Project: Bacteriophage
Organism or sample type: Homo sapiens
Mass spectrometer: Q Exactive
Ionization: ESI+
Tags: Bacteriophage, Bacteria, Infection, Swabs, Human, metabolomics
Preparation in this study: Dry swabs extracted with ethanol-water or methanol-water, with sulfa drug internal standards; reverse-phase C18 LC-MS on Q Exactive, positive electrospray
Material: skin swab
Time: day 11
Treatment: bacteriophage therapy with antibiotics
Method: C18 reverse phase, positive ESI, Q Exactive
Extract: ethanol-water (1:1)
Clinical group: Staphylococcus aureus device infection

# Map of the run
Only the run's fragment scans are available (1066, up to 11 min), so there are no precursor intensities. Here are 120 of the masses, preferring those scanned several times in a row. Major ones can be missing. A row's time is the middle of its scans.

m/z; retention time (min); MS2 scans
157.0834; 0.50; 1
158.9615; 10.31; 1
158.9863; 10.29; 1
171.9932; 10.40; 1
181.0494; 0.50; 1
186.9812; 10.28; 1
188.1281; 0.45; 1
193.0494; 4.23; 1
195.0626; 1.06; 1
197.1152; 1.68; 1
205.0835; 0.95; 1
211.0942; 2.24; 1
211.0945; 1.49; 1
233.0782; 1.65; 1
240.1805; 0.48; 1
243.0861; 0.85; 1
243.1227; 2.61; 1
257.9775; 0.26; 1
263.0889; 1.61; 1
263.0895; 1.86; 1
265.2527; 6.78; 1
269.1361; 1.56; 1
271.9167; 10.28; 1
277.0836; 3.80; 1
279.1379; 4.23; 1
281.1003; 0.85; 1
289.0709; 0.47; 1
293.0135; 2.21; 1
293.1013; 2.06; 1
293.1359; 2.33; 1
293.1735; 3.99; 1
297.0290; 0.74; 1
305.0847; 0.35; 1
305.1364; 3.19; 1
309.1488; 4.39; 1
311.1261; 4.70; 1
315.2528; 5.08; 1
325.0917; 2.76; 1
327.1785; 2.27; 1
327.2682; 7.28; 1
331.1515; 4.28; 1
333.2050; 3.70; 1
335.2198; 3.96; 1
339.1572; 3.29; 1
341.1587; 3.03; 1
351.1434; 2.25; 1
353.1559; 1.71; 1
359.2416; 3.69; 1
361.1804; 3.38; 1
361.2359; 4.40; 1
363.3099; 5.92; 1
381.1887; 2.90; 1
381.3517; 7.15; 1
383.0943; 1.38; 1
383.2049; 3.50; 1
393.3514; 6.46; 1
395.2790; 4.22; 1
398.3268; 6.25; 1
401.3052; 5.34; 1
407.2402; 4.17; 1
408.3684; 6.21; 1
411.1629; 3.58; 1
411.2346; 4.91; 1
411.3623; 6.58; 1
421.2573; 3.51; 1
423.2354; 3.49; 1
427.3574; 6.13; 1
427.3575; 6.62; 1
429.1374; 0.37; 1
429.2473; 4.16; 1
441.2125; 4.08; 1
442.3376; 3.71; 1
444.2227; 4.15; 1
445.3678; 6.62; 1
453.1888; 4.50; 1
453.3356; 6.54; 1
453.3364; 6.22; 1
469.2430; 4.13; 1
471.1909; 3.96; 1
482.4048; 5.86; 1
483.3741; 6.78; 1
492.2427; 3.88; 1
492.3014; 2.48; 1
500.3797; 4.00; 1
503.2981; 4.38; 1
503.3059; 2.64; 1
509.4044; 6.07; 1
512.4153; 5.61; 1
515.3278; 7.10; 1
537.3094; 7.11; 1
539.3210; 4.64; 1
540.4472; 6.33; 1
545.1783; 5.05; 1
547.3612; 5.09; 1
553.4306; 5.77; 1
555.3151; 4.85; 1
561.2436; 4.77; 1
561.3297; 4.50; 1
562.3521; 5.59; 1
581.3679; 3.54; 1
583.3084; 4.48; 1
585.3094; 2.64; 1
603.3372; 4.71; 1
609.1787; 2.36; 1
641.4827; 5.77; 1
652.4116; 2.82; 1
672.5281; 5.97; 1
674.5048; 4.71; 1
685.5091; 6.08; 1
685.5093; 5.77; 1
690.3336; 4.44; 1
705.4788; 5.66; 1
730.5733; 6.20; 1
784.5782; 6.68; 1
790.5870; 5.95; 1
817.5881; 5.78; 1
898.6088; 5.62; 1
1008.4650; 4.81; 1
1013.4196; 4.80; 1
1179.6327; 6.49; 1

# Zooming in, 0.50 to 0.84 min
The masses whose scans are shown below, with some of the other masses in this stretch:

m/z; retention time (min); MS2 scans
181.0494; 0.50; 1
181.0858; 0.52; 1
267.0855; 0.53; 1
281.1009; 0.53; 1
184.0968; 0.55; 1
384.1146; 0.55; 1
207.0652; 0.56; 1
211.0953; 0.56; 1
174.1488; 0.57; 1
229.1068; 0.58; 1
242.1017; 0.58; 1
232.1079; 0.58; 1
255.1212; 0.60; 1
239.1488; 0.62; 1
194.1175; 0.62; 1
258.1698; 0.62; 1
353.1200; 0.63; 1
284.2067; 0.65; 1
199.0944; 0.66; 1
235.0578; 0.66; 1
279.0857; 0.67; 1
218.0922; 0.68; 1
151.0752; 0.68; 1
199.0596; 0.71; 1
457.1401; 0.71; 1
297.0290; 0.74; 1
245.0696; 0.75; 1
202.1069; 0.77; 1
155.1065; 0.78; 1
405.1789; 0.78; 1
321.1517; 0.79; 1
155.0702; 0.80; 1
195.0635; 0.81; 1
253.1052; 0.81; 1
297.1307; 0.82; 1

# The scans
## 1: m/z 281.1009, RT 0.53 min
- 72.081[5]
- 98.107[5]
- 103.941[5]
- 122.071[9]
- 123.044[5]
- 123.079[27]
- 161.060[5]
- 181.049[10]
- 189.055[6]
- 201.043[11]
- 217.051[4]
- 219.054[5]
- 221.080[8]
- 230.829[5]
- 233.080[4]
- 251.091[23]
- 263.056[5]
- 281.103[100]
Neutral losses: CH2O to 251.091, C2H4O2 to 221.080. Low-mass fragments fit 123.044 C7H7O2+, 122.071 C6H8N3+, 72.081 C4H10N+. No formula scored well. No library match.

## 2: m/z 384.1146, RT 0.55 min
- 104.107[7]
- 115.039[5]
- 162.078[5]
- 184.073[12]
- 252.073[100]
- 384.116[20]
Neutral losses: C5H8O4 to 252.073. [M+H]+ of C14H17N5O8, probably S-N6-succinyladenosine, O=C(O)CC(Nc1ncnc2c1ncn2C1OC(CO)C(O)C1O)C(=O)O. Class: Purine nucleosides.
Ranked candidates for C14H17N5O8 [M+H]+: S-N6-succinyladenosine, O=C(O)CC(Nc1ncnc2c1ncn2C1OC(CO)C(O)C1O)C(=O)O 81%; O=C(O)CN(CC(=O)O)c1ncnc2c1ncn2C1OC(CO)C(O)C1O 4%; something else 15%

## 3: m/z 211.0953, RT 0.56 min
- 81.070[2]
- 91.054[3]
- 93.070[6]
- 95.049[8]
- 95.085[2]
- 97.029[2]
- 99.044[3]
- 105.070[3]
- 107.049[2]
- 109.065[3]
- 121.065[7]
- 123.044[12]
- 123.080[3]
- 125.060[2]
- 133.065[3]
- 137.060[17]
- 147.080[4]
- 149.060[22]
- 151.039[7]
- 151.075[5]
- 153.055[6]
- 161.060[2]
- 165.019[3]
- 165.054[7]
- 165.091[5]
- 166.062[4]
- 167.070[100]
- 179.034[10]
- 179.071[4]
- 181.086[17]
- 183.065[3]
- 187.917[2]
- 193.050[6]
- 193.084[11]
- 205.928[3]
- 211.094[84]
Neutral losses: H2O to 193.084, CH2O to 181.086. Low-mass fragments fit 153.055 C8H9O3+, 137.060 C8H9O2+, 123.044 C7H7O2+, 121.065 C8H9O+, 95.049 C6H7O+. No formula scored well. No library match.

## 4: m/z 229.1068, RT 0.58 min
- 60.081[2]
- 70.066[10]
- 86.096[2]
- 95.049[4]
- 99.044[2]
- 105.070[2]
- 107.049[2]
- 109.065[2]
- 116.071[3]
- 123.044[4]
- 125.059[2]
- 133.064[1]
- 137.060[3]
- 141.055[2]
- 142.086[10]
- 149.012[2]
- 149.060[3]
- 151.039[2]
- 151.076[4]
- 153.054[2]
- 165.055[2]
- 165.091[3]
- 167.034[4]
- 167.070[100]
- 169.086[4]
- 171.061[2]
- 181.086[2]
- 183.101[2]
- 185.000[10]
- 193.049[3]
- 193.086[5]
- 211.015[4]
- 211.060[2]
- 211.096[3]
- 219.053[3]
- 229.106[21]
Likely formula C11H16O5 ([M+H]+, ion C11H17O5+). A better scan would help confirm this.
Ranked candidates for C11H16O5 [M+H]+: 3-(4-hydroxy-3,5-dimethoxyphenyl)propane-1,2-diol, COc1cc(CC(O)CO)cc(OC)c1O 36%; chlamydospordiol, COc1cc(=O)oc(C(C)C(C)O)c1CO 3%; something else 61%

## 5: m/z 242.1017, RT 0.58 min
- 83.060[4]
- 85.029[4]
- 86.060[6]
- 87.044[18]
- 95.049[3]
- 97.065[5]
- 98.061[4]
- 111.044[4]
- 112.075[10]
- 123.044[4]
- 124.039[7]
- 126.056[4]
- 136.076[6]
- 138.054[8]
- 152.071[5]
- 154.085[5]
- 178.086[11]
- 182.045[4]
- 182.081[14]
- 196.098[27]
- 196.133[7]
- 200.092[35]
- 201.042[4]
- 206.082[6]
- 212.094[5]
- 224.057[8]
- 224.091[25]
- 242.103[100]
Neutral losses: H2O to 224.091, C2H2O to 200.092, CH2O2 to 196.098, C2H4O2 to 182.081. Ion formula probably C11H16NO5+. A better scan would help confirm this.

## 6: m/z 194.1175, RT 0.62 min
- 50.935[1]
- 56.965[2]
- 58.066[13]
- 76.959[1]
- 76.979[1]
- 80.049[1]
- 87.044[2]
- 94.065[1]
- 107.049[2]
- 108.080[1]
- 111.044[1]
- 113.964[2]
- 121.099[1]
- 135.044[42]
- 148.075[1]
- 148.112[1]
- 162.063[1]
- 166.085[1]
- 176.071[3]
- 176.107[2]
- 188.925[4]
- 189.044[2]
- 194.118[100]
Neutral losses: C3H9N to 135.044. [M]+ of C11H16NO2; a weak lead is (4-carboxyphenyl)methyl-trimethylazanium, C[N+](C)(C)Cc1ccc(C(=O)O)cc1 or something close to it.
Ranked candidates for C11H16NO2 [M]+: (4-carboxyphenyl)methyl-trimethylazanium, C[N+](C)(C)Cc1ccc(C(=O)O)cc1 50%; (3-carboxyphenyl)methyl-trimethylazanium, C[N+](C)(C)Cc1cccc(C(=O)O)c1 6%; something else 44%

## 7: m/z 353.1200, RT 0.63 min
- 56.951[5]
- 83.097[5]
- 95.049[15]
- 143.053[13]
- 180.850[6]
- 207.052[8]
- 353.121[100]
Ion formula probably C13H25N2O5S2+. Class: Carboxylic acids and derivatives. A better scan would help confirm this.

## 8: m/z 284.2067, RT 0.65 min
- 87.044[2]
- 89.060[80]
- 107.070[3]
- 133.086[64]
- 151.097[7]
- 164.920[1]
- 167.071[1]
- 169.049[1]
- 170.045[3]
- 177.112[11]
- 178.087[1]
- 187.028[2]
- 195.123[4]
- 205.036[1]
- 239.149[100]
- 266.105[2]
Neutral losses: C2H7N to 239.149. [M+NH4]+ of C12H26O6; best candidate, uncertain: 3,6,9,12,15-Pentaoxaheptadecan-1-ol, CCOCCOCCOCCOCCOCCO.
Ranked candidates for C12H26O6 [M+NH4]+: 3,6,9,12,15-Pentaoxaheptadecan-1-ol, CCOCCOCCOCCOCCOCCO 55%; something else 45%

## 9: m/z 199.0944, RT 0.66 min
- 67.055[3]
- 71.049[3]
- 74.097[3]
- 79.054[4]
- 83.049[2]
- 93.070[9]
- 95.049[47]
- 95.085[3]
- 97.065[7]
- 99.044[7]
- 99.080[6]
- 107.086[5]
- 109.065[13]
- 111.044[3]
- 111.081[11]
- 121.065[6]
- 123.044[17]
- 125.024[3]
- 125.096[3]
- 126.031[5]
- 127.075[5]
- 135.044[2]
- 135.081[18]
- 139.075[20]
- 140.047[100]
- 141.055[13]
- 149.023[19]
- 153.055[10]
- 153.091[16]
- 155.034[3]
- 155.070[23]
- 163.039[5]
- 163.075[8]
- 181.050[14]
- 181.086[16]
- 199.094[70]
Ion formula probably C8H16NaO4+. This ion alone may not settle the call.

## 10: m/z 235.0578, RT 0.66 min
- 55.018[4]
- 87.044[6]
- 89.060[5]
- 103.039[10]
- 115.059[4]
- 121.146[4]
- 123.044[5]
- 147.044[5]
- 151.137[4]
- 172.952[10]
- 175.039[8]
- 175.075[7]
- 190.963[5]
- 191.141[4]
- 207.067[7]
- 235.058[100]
The ion is C10H12NaO5+. This ion alone may not settle the call.

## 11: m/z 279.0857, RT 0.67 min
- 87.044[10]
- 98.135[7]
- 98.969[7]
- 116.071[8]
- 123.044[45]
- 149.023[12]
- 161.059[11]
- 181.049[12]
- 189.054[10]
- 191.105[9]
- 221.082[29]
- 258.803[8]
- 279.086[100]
Low-mass fragments fit 123.044 C7H7O2+, 116.071 C5H10NO2+, 87.044 C4H7O2+. No formula scored well. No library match.

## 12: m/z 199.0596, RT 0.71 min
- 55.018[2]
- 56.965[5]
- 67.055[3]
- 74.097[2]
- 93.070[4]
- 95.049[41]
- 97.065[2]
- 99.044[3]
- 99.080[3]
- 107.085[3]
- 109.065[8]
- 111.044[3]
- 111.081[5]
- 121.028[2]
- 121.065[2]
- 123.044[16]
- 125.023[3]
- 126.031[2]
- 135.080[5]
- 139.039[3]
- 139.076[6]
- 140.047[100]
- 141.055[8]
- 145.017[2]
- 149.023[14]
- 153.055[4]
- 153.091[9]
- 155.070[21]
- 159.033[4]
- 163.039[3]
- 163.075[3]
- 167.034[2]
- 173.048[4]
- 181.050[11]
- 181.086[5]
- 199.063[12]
Neutral losses: H2O to 181.050, CO2 to 155.070. [M+H]+ of C9H10O5; a weak lead is Syringic acid, COc1cc(C(=O)O)cc(OC)c1O or something close to it. Class: Benzene and substituted derivatives.
Ranked candidates for C9H10O5 [M+H]+: Syringic acid, COc1cc(C(=O)O)cc(OC)c1O 29%; 3-Hydroxy-4,5-dimethoxybenzoic acid, COc1cc(C(=O)O)cc(O)c1OC 16%; something else 55%

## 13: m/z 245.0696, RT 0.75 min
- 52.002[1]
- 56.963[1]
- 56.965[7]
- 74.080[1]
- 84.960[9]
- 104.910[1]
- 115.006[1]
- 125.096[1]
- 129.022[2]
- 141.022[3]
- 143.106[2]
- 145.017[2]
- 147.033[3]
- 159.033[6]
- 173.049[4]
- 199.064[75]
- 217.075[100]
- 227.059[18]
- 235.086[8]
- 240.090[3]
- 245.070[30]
Likely metal adduct ion.

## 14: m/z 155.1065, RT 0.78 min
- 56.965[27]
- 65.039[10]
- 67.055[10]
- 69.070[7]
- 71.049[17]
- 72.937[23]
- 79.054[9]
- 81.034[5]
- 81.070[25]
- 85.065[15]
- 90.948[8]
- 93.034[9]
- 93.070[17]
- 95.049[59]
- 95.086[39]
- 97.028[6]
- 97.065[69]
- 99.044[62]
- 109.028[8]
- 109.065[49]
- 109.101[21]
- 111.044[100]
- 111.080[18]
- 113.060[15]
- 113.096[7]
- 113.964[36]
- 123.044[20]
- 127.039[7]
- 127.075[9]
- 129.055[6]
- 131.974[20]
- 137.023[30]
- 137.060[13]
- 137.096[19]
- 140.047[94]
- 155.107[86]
Neutral losses: CH2O2 to 109.101, C2H6O to 109.065, C4H8 to 99.044, C2H4O2 to 95.086. Likely formula C9H14O2 ([M+H]+, ion C9H15O2+).

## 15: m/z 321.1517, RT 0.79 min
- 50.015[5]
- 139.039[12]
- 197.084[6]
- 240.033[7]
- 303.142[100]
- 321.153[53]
Neutral losses: H2O to 303.142. Ion formula probably C12H26NaO8+.

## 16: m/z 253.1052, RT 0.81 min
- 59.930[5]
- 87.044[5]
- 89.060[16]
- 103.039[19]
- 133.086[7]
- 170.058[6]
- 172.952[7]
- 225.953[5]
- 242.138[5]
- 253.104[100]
Low-mass fragments fit 133.086 C6H13O3+, 103.039 C4H7O3+, 89.060 C4H9O2+, 87.044 C4H7O2+. Possible markers: 133.086 (polyethylene glycol unit), 89.060 (polyethylene glycol unit). No formula scored well. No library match.

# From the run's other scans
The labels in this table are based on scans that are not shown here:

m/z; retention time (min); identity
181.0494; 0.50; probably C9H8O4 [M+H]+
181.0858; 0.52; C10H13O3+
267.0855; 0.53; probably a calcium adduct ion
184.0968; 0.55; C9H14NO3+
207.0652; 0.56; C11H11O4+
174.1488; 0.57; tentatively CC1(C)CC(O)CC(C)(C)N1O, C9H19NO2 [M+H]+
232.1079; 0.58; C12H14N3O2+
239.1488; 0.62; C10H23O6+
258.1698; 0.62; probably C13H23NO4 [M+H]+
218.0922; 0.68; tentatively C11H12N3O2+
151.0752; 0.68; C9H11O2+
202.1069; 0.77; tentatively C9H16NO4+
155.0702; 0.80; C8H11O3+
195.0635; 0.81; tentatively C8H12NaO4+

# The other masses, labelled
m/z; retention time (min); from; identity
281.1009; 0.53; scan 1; unassigned
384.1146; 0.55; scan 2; likely S-N6-succinyladenosine, C14H17N5O8 [M+H]+
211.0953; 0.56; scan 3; unassigned
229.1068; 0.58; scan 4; probably C11H16O5 [M+H]+
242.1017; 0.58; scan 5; tentatively C11H16NO5+
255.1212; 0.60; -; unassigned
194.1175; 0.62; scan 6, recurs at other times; tentatively (4-carboxyphenyl)methyl-trimethylazanium or an isomer, C11H16NO2 [M]+, usually a lab contaminant (perhaps background, or a peak's tail)
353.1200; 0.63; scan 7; tentatively C13H25N2O5S2+
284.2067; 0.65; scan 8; tentatively 3,6,9,12,15-Pentaoxaheptadecan-1-ol, C12H26O6 [M+NH4]+, usually a lab contaminant
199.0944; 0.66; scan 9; tentatively C8H16NaO4+
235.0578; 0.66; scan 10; probably C10H12NaO5+
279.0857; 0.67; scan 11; unassigned
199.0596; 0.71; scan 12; tentatively Syringic acid or an isomer, C9H10O5 [M+H]+
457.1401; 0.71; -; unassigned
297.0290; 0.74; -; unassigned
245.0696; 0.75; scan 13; probably a metal adduct ion
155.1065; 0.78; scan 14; probably C9H14O2 [M+H]+
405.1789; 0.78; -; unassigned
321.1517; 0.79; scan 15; tentatively C12H26NaO8+
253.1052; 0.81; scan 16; unassigned
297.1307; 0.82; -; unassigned